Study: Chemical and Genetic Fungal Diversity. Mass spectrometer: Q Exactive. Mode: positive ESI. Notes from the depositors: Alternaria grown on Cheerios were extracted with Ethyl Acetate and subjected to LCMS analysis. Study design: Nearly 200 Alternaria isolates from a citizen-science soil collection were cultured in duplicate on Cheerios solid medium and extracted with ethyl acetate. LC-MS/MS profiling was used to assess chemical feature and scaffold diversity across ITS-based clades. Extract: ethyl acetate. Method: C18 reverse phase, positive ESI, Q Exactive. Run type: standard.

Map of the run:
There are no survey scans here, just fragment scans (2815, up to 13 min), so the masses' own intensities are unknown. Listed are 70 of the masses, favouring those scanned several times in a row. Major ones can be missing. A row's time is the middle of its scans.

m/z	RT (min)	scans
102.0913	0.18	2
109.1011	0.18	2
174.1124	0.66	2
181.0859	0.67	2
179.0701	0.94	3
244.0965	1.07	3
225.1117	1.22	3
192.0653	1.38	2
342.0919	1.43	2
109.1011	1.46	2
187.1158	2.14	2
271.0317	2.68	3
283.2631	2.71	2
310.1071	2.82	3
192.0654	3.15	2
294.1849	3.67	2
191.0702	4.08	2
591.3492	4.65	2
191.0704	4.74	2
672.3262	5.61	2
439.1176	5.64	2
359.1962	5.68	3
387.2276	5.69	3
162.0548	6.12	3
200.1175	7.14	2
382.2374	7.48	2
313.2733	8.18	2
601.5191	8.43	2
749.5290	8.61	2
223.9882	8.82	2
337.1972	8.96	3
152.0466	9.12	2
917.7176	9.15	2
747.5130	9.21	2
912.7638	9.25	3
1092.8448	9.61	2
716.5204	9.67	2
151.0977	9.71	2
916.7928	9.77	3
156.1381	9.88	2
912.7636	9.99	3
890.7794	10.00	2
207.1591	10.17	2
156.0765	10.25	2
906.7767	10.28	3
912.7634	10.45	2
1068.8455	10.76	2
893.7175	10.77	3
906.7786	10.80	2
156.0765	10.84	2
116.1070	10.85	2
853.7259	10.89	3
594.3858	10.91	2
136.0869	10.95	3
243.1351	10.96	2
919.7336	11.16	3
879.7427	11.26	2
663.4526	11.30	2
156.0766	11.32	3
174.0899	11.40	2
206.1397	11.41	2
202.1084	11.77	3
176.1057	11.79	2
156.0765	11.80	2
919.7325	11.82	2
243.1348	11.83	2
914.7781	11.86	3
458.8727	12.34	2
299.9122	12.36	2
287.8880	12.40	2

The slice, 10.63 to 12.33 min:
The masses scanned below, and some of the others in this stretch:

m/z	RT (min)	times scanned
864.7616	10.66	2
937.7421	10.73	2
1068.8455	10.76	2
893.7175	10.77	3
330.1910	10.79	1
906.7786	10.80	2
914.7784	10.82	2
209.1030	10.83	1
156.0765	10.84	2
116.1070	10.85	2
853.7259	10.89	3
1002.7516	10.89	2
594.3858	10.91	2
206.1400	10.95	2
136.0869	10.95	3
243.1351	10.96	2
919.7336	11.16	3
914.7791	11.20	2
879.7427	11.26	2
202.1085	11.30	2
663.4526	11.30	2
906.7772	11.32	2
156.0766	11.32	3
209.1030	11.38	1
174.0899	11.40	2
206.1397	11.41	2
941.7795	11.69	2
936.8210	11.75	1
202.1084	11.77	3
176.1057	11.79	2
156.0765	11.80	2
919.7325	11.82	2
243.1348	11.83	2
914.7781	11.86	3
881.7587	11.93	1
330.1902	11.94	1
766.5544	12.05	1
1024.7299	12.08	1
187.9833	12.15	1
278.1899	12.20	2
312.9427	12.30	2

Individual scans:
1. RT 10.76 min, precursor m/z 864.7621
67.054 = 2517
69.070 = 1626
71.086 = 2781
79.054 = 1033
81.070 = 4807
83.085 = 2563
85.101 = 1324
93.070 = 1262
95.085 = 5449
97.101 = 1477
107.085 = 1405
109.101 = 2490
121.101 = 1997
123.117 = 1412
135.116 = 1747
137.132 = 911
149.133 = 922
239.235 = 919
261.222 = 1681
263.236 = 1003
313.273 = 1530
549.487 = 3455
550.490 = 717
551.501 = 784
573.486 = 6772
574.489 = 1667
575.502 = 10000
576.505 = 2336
Ion formula probably C53H102NO7+.
Assigned peaks: m/z 575.502 C37H67O4+ | m/z 549.487 C35H65O4+ | m/z 313.273 C19H37O3+ | m/z 263.236 C18H31O+ | m/z 261.222 C18H29O+ | m/z 149.133 C11H17+ | m/z 137.132 C10H17+ | m/z 135.116 C10H15+ | m/z 123.117 C9H15+ | m/z 121.101 C9H13+ | m/z 109.101 C8H13+ | m/z 107.085 C8H11+ | m/z 97.101 C7H13+ | m/z 95.085 C7H11+ | m/z 93.070 C7H9+ | m/z 85.101 C6H13+ | m/z 83.085 C6H11+ | m/z 81.070 C6H9+ | m/z 79.054 C6H7+ | m/z 71.086 C5H11+ | m/z 69.070 C5H9+ | m/z 67.054 C5H7+

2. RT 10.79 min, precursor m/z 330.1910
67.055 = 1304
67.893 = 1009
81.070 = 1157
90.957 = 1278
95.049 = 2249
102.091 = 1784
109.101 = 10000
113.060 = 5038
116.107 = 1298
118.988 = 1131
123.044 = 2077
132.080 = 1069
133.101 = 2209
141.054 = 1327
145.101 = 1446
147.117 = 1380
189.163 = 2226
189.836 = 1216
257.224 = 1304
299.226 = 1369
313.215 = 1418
Ranked ion formulas (unconfirmed): C16H28NO6+, score 0.59. Assuming C16H28NO6+: fragment formulas: 189.163 C14H21+, 147.117 C11H15+, 145.101 C11H13+, 141.054 C7H9O3+, 133.101 C10H13+, 123.044 C7H7O2+, 113.060 C6H9O2+, 109.101 C8H13+, 95.049 C6H7O+, 81.070 C6H9+, 67.055 C5H7+.

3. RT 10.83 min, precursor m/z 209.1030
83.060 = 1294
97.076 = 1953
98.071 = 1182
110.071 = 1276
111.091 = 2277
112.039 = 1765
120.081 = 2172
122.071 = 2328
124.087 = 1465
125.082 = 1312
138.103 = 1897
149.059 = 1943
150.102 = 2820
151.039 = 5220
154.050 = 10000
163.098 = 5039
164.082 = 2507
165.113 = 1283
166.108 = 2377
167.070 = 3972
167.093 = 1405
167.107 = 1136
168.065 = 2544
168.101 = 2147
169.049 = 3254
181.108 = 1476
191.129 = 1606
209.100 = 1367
Ion formula probably C9H13N4O2+. A better scan would help confirm this. Confidence 0.76.
Assigned peaks: m/z 181.108 C8H13N4O+ (CO lost) | m/z 168.101 C7H12N4O+• | m/z 168.065 C6H8N4O2+• | m/z 167.093 C7H11N4O+ (C2H2O lost) | m/z 165.113 C8H13N4+ (CO2 lost) | m/z 164.082 C8H10N3O+ (CH3NO lost) | m/z 163.098 C8H11N4+ (CH2O2 lost) | m/z 150.102 C8H12N3+ (CHNO2 lost) | m/z 138.103 C7H12N3+ (C2HNO2 lost) | m/z 125.082 C5H9N4+ (C4H4O2 lost) | m/z 124.087 C6H10N3+ (C3H3NO2 lost) | m/z 122.071 C6H8N3+ (C3H5NO2 lost) | m/z 120.081 C8H10N+ (CH3N3O2 lost) | m/z 112.039 C5H6NO2+ (C4H7N3 lost) | m/z 111.091 C6H11N2+ (C3H2N2O2 lost) | m/z 110.071 C5H8N3+ (C4H5NO2 lost) | m/z 98.071 C4H8N3+ | m/z 97.076 C5H9N2+ | m/z 83.060 C4H7N2+

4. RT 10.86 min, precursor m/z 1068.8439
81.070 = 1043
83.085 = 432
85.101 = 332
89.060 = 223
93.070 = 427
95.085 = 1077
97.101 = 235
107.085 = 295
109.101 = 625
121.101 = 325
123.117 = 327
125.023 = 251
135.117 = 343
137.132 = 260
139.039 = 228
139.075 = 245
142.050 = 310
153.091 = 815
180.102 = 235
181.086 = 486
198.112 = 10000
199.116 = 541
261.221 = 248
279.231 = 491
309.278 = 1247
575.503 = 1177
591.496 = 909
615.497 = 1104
Small ions: 109.101 C8H13+, 95.085 C7H11+, 81.070 C6H9+.

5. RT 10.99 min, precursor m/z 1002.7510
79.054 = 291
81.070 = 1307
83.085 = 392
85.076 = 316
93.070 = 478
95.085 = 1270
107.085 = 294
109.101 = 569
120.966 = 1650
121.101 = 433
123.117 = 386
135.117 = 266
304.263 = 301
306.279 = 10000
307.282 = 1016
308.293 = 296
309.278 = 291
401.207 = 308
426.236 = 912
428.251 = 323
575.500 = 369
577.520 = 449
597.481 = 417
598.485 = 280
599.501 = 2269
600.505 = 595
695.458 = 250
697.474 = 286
Small ions: 109.101 C8H13+, 95.085 C7H11+, 81.070 C6H9+.

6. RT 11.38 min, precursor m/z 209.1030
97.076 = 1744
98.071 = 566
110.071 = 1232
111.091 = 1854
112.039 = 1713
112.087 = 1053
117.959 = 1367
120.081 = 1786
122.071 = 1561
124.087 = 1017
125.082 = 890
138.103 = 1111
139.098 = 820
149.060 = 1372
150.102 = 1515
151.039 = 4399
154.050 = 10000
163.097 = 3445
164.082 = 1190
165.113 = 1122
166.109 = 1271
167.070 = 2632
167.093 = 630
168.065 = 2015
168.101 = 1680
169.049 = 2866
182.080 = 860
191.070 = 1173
Ion formula probably C9H13N4O2+. A better scan would help confirm this.

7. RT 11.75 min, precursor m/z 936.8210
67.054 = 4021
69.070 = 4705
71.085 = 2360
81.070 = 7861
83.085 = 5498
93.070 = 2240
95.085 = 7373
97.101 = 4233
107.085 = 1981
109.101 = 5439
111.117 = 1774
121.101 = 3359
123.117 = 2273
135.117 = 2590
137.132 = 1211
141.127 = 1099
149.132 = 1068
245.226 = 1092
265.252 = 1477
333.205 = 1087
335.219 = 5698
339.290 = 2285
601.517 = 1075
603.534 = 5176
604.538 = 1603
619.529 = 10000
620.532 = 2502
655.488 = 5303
Ion formula probably C57H110NO8+.
Assigned peaks: m/z 619.529 C39H71O5+ | m/z 603.534 C39H71O4+ | m/z 339.290 C21H39O3+ | m/z 333.205 C20H29O4+ | m/z 265.252 C18H33O+ | m/z 245.226 C18H29+ | m/z 149.132 C11H17+ | m/z 141.127 C9H17O+ | m/z 137.132 C10H17+ | m/z 135.117 C10H15+ | m/z 123.117 C9H15+ | m/z 121.101 C9H13+ | m/z 111.117 C8H15+ | m/z 109.101 C8H13+ | m/z 107.085 C8H11+ | m/z 97.101 C7H13+ | m/z 95.085 C7H11+ | m/z 93.070 C7H9+ | m/z 83.085 C6H11+ | m/z 81.070 C6H9+ | m/z 71.085 C5H11+ | m/z 69.070 C5H9+ | m/z 67.054 C5H7+

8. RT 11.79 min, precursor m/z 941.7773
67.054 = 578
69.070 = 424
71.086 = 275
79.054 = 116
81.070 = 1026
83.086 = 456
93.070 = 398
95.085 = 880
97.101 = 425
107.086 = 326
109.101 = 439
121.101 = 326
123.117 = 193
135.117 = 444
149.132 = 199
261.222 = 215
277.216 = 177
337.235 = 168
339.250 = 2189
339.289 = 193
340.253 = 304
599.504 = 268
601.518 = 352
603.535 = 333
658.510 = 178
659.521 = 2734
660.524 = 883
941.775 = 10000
Ion formula probably C57H106NaO8+.
Assigned peaks: m/z 941.775 precursor | m/z 659.521 C39H72NaO6+ | m/z 603.535 C39H71O4+ | m/z 599.504 C39H67O4+ | m/z 339.289 C21H39O3+ | m/z 339.250 C18H36NaO4+ | m/z 337.235 C18H34NaO4+ | m/z 277.216 C18H29O2+ | m/z 261.222 C18H29O+ | m/z 149.132 C11H17+ | m/z 135.117 C10H15+ | m/z 123.117 C9H15+ | m/z 121.101 C9H13+ | m/z 109.101 C8H13+ | m/z 107.086 C8H11+ | m/z 97.101 C7H13+ | m/z 95.085 C7H11+ | m/z 93.070 C7H9+ | m/z 83.086 C6H11+ | m/z 81.070 C6H9+ | m/z 79.054 C6H7+ | m/z 71.086 C5H11+ | m/z 69.070 C5H9+ | m/z 67.054 C5H7+

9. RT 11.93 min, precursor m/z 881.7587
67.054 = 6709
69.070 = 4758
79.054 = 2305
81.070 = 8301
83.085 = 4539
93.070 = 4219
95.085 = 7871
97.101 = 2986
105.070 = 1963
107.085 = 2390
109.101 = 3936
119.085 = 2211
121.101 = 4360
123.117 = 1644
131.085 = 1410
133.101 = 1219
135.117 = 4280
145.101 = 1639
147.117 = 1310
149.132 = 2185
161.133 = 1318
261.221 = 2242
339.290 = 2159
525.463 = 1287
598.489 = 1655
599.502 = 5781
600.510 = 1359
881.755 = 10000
Ion formula probably C53H102NO8+.

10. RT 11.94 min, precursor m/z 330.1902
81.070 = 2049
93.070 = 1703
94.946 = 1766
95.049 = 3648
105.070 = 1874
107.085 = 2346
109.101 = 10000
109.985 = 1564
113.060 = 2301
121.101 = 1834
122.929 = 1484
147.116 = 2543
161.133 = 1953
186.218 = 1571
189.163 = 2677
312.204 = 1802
Ranked ion formulas (unconfirmed): C16H28NO6+, score 0.75. Assuming C16H28NO6+: assigned ions: 189.163 C14H21+, 161.133 C12H17+, 147.116 C11H15+, 121.101 C9H13+, 113.060 C6H9O2+, 109.101 C8H13+, 107.085 C8H11+, 105.070 C8H9+, 95.049 C6H7O+, 93.070 C7H9+, 81.070 C6H9+.

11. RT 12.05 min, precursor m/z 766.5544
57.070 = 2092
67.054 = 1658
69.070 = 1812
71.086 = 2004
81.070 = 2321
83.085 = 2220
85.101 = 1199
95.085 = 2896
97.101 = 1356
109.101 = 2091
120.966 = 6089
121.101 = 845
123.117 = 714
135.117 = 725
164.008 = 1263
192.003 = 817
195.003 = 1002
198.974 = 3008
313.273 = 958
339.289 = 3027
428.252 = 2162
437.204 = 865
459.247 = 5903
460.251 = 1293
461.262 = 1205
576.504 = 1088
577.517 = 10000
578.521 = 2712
Small ions: 135.117 C10H15+, 123.117 C9H15+, 121.101 C9H13+, 109.101 C8H13+, 97.101 C7H13+, 95.085 C7H11+, 85.101 C6H13+, 83.085 C6H11+, 81.070 C6H9+, 71.086 C5H11+, 69.070 C5H9+, 67.054 C5H7+, 57.070 C4H9+.

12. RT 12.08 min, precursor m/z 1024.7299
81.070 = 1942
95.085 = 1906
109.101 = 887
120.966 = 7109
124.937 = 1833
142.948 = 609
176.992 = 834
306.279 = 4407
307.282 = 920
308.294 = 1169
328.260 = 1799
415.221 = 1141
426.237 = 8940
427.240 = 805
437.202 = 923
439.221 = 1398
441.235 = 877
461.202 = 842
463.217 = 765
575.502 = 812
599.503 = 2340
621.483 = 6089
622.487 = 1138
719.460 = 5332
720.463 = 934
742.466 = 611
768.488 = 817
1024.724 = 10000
Small ions: 109.101 C8H13+, 95.085 C7H11+, 81.070 C6H9+.

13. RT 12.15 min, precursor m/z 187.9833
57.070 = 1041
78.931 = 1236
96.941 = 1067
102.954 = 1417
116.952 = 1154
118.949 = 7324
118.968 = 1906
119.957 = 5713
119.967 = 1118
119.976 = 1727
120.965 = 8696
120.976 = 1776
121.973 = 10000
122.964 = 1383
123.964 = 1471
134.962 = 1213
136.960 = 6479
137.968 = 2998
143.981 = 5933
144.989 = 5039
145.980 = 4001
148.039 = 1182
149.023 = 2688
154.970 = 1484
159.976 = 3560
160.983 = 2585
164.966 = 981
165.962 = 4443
Likely inorganic or metal-containing ion. Confidence 0.80.

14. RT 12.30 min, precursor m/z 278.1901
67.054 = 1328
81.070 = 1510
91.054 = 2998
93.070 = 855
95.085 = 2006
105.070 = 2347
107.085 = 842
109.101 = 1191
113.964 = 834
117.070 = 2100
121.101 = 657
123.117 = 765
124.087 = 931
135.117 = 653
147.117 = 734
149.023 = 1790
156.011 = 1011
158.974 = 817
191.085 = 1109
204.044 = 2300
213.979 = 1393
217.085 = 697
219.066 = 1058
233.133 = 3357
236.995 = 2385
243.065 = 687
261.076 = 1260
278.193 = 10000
Neutral losses: C2H7N to 233.133. Small ions: 147.117 C11H15+, 121.101 C9H13+, 117.070 C9H9+, 107.085 C8H11+, 105.070 C8H9+, 95.085 C7H11+, 93.070 C7H9+, 91.054 C7H7+, 81.070 C6H9+, 67.054 C5H7+.

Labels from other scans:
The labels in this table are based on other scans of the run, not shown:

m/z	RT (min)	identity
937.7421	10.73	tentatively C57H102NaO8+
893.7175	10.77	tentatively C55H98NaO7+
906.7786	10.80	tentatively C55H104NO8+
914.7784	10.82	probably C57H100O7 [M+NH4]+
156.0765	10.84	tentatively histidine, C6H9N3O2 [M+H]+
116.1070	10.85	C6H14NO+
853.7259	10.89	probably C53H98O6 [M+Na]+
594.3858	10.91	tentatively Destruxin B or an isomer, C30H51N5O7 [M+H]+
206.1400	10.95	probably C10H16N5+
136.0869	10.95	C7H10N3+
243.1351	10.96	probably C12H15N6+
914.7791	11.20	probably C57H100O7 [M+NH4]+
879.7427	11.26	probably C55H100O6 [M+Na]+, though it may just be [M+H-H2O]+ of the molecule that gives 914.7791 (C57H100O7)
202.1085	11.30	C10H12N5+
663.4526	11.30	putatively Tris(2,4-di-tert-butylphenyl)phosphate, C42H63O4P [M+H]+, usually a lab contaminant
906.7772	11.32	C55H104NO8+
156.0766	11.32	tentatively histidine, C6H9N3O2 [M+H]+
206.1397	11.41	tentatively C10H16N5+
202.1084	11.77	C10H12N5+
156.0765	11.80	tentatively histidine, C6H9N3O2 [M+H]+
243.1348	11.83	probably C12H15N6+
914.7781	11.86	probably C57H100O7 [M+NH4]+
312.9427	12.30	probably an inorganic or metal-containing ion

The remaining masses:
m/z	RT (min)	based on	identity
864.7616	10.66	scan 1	tentatively C53H102NO7+
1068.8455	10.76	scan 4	unlabelled
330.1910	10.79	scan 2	unlabelled
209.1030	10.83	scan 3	tentatively C9H13N4O2+
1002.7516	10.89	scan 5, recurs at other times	unlabelled (perhaps background, or a peak's tail)
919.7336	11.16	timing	probably [M+Na]+ of the molecule that gives 914.7791 (C57H100O7)
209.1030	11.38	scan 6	tentatively C9H13N4O2+
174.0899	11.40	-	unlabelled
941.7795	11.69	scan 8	tentatively C57H106NaO8+
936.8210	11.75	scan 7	tentatively C57H110NO8+
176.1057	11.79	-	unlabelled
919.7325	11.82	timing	probably [M+Na]+ of the molecule that gives 914.7781 (C57H100O7)
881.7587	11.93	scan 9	perhaps an isotope peak of C53H102NO8+
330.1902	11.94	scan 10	unlabelled
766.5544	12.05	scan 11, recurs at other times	unlabelled (perhaps background, or a peak's tail)
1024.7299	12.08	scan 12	unlabelled
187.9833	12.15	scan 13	probably an inorganic or metal-containing ion
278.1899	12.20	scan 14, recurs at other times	unlabelled (perhaps background, or a peak's tail)

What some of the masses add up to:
- At 11.20 min, 2 masses probably come from one molecule, C57H100O7: 914.7791 [M+NH4]+ and 919.7336 [M+Na]+.
- At 11.86 min, 2 masses probably come from one molecule, C57H100O7: 914.7781 [M+NH4]+ and 919.7325 [M+Na]+.